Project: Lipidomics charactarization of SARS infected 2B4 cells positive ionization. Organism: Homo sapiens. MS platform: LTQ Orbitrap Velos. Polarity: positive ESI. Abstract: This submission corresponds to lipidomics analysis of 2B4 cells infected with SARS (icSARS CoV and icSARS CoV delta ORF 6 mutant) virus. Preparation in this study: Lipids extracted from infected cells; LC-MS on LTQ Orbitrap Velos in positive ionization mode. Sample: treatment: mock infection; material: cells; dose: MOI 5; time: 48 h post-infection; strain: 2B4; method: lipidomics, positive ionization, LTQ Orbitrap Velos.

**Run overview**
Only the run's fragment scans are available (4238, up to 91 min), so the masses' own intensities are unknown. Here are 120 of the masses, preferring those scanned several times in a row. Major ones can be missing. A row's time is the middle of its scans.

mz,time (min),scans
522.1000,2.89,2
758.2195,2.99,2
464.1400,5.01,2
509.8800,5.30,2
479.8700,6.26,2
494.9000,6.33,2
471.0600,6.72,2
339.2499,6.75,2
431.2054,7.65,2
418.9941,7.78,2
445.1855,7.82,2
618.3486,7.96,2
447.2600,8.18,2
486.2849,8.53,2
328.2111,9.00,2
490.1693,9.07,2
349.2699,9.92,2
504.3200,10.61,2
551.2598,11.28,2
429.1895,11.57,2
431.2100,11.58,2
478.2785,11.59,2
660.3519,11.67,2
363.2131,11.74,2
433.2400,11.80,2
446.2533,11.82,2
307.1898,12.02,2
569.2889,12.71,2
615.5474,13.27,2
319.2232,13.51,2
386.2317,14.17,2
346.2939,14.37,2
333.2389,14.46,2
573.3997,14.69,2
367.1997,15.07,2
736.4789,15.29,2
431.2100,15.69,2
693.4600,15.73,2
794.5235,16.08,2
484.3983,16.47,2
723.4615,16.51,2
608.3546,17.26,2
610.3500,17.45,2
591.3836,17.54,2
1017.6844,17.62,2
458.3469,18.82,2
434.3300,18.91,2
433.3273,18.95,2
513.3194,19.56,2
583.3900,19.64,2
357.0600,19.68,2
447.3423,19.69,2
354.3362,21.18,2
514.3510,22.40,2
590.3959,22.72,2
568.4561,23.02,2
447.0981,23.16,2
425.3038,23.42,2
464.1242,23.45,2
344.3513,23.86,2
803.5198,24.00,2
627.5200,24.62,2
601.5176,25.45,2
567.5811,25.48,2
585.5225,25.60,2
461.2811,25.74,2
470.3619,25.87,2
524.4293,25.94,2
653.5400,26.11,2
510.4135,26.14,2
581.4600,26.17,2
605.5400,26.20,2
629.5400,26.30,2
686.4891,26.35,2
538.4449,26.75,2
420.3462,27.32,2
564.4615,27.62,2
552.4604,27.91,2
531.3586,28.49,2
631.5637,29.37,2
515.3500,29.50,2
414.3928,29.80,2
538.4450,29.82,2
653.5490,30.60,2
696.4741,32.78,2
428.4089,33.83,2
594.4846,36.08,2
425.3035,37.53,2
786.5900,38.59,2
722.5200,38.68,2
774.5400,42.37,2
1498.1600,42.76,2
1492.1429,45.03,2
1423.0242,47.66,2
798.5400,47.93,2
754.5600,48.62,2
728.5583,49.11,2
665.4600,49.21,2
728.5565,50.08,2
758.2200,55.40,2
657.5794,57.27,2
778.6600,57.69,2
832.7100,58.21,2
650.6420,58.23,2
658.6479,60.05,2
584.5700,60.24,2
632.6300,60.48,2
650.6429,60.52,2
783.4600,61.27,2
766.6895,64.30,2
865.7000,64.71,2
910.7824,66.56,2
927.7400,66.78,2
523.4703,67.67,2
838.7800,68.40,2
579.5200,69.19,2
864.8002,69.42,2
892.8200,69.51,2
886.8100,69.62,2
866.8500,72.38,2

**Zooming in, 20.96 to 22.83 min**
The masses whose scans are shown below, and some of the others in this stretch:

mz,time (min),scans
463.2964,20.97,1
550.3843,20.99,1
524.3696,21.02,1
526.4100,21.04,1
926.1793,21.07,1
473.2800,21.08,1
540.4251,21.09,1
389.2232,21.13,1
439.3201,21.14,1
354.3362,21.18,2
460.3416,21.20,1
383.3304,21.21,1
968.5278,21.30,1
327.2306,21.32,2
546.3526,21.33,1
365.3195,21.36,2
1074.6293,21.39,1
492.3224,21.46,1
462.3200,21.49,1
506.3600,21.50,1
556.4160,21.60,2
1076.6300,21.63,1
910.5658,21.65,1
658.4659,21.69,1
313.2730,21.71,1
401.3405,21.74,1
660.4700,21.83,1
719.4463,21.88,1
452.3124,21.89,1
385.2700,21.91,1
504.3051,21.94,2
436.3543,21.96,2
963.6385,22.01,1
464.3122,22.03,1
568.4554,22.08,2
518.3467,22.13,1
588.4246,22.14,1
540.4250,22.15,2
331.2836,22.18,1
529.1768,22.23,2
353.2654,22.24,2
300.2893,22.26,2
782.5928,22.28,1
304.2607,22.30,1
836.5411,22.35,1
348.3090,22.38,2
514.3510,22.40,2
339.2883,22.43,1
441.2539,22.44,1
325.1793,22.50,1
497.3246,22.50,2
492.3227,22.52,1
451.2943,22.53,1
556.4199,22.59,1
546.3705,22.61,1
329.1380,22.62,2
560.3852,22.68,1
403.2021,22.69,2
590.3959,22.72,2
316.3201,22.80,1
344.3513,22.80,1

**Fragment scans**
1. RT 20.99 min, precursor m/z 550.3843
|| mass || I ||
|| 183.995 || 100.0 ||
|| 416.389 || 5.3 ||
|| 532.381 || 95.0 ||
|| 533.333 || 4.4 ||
Ion formula probably C28H57NO7P+.

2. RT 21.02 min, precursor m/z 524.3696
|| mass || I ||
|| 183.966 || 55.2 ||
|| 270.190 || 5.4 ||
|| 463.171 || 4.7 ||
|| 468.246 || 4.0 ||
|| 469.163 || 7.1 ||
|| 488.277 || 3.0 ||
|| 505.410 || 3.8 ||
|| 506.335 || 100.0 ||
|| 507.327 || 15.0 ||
Ion formula probably C26H55NO7P+. Likely class: Glycerophospholipids.

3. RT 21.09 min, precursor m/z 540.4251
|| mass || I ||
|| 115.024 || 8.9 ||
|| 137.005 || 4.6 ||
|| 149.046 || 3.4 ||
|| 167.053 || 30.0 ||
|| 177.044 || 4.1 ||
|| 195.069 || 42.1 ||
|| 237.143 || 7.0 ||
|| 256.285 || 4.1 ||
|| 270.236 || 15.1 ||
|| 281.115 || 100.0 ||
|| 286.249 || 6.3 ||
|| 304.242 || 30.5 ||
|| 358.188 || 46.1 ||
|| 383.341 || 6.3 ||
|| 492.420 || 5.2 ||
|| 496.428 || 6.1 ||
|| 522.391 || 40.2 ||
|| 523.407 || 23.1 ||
Ion formula probably C31H58NO6+. This scan alone may not settle the call.

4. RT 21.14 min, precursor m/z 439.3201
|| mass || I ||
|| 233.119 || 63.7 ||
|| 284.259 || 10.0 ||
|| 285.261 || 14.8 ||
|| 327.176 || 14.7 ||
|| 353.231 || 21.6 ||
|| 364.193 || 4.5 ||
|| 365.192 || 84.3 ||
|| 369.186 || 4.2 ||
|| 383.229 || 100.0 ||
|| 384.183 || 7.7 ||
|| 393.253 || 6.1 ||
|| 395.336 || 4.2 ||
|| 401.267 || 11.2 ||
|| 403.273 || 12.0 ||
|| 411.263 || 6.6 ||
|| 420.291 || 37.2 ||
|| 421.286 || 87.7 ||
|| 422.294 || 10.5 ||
Ion formula probably C29H43O3+. This scan alone may not settle the call. Much of the strong signal is not assigned to this ion.

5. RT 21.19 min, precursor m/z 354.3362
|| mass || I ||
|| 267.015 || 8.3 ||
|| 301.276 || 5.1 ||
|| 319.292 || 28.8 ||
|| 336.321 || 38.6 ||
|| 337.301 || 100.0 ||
Ion formula probably C22H44NO2+. This scan alone may not settle the call.

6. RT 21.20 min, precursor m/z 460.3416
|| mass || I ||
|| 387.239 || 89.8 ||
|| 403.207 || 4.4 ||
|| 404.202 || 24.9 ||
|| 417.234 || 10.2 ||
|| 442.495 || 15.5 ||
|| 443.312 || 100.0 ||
Ion formula probably C28H46NO4+. This scan alone may not settle the call.

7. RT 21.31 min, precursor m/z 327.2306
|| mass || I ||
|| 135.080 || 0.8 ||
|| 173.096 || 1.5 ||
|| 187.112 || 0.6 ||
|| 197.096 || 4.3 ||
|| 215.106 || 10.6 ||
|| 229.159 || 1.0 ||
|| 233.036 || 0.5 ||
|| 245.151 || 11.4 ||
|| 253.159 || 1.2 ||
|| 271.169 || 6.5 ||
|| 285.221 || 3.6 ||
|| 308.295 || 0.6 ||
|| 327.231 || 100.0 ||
Ion formula probably C22H31O2+.
Peaks: 135.080 = C9H11O+ loss of C13H20O | 173.096 = C12H13O+ loss of C10H18O | 187.112 = C13H15O+ loss of C9H16O | 197.096 = C14H13O+ loss of C8H18O | 215.106 = C14H15O2+ loss of C8H16 | 229.159 = C16H21O+ loss of C6H10O | 253.159 = C18H21O+ loss of C4H10O | 271.169 = C18H23O2+ loss of C4H8 | 285.221 = C20H29O+ loss of C2H2O | 327.231 = precursor

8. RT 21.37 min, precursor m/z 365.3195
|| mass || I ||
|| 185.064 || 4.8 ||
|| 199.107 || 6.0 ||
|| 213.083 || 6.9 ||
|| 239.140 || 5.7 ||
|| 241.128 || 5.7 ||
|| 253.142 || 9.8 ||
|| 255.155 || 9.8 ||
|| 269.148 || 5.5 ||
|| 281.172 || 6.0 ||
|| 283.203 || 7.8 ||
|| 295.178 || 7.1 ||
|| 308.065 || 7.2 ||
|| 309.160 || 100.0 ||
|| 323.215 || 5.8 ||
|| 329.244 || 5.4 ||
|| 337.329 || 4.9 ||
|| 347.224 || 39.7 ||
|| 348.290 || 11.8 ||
Ion formula probably C27H41+. Another ion of the same compound would help confirm this. Much of the strong signal is not assigned to this ion.

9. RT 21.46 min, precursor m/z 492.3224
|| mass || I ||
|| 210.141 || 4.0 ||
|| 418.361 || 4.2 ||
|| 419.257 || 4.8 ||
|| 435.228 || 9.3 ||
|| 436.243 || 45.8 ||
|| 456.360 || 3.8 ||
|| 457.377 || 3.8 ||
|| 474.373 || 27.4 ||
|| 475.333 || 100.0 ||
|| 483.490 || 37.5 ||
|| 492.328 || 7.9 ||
Ion formula probably C28H47NO4P+. Another ion of the same compound would help confirm this. Much of the strong signal is not assigned to this ion.

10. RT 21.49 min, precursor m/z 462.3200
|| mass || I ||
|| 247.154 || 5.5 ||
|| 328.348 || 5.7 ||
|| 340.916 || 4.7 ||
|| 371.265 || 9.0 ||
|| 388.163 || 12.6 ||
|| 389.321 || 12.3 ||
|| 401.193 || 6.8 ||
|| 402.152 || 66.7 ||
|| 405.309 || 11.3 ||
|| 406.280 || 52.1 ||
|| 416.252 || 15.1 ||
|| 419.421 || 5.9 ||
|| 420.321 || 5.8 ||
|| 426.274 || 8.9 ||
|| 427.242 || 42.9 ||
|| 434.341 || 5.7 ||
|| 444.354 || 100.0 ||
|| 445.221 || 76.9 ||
Ion formula probably C27H44NO5+. This scan alone may not settle the call. Much of the strong signal is not assigned to this ion.

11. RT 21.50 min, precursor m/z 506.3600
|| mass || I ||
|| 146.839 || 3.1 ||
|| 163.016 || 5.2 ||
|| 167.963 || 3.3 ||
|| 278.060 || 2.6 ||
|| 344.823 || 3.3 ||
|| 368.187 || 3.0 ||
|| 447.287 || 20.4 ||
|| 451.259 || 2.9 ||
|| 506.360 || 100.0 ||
Ion formula probably C26H53NO6P+.
Peaks: 163.016 = C5H8O4P+ | 447.287 = C23H44O6P+ loss of C3H9N | 506.360 = precursor

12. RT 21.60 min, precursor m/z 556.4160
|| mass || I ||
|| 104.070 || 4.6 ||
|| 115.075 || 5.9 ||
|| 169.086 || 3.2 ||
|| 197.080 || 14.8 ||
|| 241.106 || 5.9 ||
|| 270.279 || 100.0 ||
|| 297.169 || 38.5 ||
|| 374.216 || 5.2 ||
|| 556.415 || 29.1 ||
Fragments with one fitting formula: 115.075 C6H11O2+. Tentative formulas, best first: C29H59NNaO7+ 0.26. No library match.

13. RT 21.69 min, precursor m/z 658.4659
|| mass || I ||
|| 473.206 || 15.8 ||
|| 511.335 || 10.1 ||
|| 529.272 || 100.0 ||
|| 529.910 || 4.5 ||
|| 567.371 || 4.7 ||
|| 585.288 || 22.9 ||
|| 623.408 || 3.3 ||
Composition C39H64NO7+; not identified further. This scan alone may not settle the call. Much of the strong signal is not assigned to this ion.

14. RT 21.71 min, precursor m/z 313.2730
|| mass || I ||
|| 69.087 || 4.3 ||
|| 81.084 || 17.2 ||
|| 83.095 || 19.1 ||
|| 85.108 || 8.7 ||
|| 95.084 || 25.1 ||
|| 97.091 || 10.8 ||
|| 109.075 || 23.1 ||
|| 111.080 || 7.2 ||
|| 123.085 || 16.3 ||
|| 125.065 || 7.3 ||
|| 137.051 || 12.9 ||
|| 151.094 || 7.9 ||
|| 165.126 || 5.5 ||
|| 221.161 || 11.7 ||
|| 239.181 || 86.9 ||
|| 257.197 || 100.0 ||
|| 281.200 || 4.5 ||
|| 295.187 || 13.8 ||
Composition C19H37O3+; not identified further. This scan alone may not settle the call. Much of the strong signal is not assigned to this ion.

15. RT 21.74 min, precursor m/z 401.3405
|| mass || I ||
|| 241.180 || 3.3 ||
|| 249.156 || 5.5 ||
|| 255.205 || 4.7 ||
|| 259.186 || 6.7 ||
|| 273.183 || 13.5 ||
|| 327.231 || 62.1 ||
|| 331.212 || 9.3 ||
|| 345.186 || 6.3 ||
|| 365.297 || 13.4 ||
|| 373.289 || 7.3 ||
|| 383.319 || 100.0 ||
Ion formula probably C27H45O2+. Another ion of the same compound would help confirm this. Much of the strong signal is not assigned to this ion.

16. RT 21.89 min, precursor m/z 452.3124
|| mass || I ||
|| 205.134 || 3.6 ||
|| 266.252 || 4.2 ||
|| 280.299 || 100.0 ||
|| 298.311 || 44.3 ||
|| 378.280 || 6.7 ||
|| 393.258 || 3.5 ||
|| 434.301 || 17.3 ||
A weak lead: LPE O-17:1, C22H46NO6P, [M+H]+.
Peaks: 280.299 = C19H38N+ loss of C3H9O6P | 298.311 = C19H40NO+ loss of C3H7O5P | 434.301 = C22H45NO5P+ loss of H2O

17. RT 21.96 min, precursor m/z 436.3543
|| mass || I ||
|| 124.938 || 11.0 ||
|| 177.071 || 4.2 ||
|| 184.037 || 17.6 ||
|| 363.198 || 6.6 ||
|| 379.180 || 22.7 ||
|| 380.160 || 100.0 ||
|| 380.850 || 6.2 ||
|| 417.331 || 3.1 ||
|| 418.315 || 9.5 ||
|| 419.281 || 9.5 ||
Composition C23H51NO4P+; not identified further. This scan alone may not settle the call.

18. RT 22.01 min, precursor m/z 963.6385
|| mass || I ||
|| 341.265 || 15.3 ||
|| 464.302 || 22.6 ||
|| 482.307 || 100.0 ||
Composition C46H97N2O14P2+; not identified further. This scan alone may not settle the call.
Peaks: 464.302 = C26H42NO6+

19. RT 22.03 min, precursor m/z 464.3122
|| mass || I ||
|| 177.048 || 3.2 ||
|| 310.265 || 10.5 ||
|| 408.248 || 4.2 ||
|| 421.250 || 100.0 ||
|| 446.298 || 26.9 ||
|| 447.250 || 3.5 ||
Composition C23H47NO6P+; not identified further. This scan alone may not settle the call. Much of the strong signal is not assigned to this ion.

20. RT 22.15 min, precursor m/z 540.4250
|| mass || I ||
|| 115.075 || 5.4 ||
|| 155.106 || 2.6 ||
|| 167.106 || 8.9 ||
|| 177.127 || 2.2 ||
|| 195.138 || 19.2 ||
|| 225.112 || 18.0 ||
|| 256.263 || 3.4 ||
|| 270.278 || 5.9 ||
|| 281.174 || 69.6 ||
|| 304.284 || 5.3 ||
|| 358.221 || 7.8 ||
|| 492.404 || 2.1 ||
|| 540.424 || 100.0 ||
Ion formula probably C31H58NO6+.
Peaks: 115.075 = C6H11O2+ | 167.106 = C10H15O2+ | 195.138 = C12H19O2+ | 225.112 = C12H17O4+ | 256.263 = C16H34NO+ | 270.278 = C17H36NO+ | 281.174 = C16H25O4+ | 304.284 = C17H38NO3+ | 358.221 = C18H32NO6+ loss of C13H26 | 540.424 = precursor

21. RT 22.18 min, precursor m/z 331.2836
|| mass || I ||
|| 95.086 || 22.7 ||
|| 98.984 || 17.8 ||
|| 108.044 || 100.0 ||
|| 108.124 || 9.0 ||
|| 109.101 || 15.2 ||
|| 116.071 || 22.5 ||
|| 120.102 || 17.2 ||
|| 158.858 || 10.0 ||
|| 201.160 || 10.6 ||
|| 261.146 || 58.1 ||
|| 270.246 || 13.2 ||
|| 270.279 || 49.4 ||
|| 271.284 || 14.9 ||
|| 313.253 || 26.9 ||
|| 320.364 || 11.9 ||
Ion formula probably C19H39O4+. This scan alone may not settle the call.

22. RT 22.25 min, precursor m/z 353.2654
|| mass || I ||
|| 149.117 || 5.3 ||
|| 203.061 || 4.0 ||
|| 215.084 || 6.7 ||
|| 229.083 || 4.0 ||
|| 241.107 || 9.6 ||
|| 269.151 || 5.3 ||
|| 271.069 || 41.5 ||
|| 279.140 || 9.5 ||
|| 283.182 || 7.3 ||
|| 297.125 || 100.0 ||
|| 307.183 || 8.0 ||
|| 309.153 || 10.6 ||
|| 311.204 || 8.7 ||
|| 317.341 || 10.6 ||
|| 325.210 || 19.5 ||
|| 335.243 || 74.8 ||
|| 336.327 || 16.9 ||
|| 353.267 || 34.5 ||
Ion formula probably C19H38NaO4+. Another ion of the same compound would help confirm this. Much of the strong signal is not assigned to this ion.

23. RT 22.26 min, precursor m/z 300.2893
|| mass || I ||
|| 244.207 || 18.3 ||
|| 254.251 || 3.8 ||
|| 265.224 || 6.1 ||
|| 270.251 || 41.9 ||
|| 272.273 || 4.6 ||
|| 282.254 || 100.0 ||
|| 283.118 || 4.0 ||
Ion formula probably C18H38NO2+.

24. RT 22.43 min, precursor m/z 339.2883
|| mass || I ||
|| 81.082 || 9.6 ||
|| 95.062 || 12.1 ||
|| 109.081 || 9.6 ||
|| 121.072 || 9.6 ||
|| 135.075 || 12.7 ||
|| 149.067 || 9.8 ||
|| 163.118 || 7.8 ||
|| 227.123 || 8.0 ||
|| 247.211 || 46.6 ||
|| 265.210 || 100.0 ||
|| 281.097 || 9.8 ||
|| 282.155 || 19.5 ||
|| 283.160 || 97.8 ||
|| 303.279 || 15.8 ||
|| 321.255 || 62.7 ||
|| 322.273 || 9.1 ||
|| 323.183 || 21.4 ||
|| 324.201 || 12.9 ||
Ion formula probably C21H39O3+. This scan alone may not settle the call. Much of the strong signal is not assigned to this ion.

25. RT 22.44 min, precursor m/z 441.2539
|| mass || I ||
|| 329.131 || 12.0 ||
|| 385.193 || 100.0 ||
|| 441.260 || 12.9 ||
Losses from the precursor: C4H8 to 385.193. Tentative formulas, best first: C28H38ClO2+ 0.10. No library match.

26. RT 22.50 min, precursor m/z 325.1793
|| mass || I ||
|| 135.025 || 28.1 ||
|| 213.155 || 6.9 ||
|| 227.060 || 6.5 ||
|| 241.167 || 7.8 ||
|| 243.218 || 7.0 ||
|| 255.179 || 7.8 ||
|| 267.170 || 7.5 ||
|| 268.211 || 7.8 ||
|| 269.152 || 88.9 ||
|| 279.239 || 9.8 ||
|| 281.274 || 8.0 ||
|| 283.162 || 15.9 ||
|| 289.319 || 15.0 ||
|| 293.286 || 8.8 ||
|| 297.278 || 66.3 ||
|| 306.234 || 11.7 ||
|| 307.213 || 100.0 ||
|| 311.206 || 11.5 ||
Ion formula probably C21H25O3+. This scan alone may not settle the call. Much of the strong signal is not assigned to this ion.

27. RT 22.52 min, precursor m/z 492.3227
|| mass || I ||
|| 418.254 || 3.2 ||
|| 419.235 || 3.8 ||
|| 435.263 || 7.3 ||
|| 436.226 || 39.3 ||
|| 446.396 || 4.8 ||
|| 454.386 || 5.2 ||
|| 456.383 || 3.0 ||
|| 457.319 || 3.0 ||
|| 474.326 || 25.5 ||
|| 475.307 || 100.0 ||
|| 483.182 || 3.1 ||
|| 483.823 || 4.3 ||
Ion formula probably C28H47NO4P+. Another ion of the same compound would help confirm this. Much of the strong signal is not assigned to this ion.

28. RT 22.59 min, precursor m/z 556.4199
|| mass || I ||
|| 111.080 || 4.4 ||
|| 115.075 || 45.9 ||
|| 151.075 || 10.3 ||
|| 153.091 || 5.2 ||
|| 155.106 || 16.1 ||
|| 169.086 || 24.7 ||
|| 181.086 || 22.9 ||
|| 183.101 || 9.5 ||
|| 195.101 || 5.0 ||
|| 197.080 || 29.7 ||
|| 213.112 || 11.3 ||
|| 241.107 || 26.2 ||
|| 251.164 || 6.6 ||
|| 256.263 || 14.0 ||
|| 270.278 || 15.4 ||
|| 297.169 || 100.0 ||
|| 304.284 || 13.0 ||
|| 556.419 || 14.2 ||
Ion formula probably C31H58NO7+.
Peaks: 111.080 = C7H11O+ | 115.075 = C6H11O2+ | 151.075 = C9H11O2+ | 153.091 = C9H13O2+ | 155.106 = C9H15O2+ | 169.086 = C9H13O3+ | 181.086 = C10H13O3+ | 183.101 = C10H15O3+ | 195.101 = C11H15O3+ | 197.080 = C10H13O4+ | 213.112 = C11H17O4+ | 241.107 = C12H17O5+ | 251.164 = C15H23O3+ | 256.263 = C16H34NO+ | 270.278 = C17H36NO+ | 297.169 = C16H25O5+ | 304.284 = C17H38NO3+ | 556.419 = precursor

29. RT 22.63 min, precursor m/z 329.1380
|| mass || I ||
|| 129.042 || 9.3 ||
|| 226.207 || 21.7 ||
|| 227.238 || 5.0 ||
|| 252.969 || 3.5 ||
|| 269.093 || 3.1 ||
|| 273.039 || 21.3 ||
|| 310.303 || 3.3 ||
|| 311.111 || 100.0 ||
Ion formula probably C19H21O5+. This scan alone may not settle the call. Much of the strong signal is not assigned to this ion.

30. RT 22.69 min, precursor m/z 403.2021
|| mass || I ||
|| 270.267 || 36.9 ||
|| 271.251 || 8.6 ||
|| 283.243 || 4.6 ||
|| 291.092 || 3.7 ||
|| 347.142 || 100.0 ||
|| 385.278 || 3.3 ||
Ion formula probably C23H32O4P+. This scan alone may not settle the call.

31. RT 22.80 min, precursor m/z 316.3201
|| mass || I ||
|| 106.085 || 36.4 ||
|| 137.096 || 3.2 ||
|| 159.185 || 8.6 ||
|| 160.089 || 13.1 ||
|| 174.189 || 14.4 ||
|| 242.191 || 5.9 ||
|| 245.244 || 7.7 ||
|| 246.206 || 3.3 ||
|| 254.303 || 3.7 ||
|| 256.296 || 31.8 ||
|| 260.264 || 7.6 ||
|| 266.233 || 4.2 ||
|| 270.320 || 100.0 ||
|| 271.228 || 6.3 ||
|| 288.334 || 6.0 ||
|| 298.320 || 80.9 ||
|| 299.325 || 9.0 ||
Ion formula probably C19H42NO2+. This scan alone may not settle the call.

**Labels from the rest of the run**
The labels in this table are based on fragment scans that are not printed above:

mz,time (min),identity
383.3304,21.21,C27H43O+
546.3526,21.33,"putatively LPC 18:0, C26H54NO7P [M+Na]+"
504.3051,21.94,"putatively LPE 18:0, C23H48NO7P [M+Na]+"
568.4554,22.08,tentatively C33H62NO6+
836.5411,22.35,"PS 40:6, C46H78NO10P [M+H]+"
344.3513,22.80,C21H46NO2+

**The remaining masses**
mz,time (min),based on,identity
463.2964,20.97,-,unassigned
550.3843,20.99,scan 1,tentatively C28H57NO7P+
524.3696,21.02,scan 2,tentatively C26H55NO7P+
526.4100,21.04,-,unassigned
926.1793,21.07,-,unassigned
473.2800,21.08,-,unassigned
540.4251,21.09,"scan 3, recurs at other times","tentatively C31H58NO6+ (perhaps background, or a peak's tail)"
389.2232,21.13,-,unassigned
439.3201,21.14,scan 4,tentatively C29H43O3+ (the spectrum may be mixed)
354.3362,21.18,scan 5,tentatively C22H44NO2+
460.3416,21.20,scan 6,tentatively C28H46NO4+
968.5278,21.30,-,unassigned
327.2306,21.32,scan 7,tentatively C22H31O2+
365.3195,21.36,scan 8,tentatively C27H41+ (the spectrum may be mixed)
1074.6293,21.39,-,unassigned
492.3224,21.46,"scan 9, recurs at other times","tentatively C28H47NO4P+ (the spectrum may be mixed) (perhaps background, or a peak's tail)"
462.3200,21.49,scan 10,tentatively C27H44NO5+ (the spectrum may be mixed)
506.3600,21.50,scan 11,tentatively C26H53NO6P+
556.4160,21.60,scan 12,unassigned
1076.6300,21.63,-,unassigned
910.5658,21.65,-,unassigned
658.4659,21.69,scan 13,probably C39H64NO7+ (the spectrum may be mixed)
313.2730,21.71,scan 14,probably C19H37O3+ (the spectrum may be mixed)
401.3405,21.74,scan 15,tentatively C27H45O2+ (the spectrum may be mixed)
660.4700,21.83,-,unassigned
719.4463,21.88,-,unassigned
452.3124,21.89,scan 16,"tentatively LPE O-17:1, C22H46NO6P [M+H]+"
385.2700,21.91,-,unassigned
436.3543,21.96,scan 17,probably C23H51NO4P+
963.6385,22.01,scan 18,probably C46H97N2O14P2+
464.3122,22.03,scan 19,probably C23H47NO6P+ (the spectrum may be mixed)
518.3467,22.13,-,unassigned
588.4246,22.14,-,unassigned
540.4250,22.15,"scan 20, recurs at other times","tentatively C31H58NO6+ (perhaps background, or a peak's tail)"
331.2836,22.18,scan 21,tentatively C19H39O4+
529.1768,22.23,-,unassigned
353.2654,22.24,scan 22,tentatively C19H38NaO4+ (the spectrum may be mixed)
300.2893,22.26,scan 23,tentatively C18H38NO2+
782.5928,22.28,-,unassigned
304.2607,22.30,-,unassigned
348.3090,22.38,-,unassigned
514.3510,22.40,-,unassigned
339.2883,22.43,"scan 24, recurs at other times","tentatively C21H39O3+ (the spectrum may be mixed) (perhaps background, or a peak's tail)"
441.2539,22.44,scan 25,unassigned
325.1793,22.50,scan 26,tentatively C21H25O3+ (the spectrum may be mixed)
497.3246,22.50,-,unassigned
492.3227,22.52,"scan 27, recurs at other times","tentatively C28H47NO4P+ (the spectrum may be mixed) (perhaps background, or a peak's tail)"
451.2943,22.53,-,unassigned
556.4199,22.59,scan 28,tentatively C31H58NO7+
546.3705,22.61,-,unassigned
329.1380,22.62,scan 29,tentatively C19H21O5+ (the spectrum may be mixed)
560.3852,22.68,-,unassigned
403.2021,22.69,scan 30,tentatively C23H32O4P+
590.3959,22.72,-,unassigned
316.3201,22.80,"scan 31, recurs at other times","tentatively C19H42NO2+ (perhaps background, or a peak's tail)"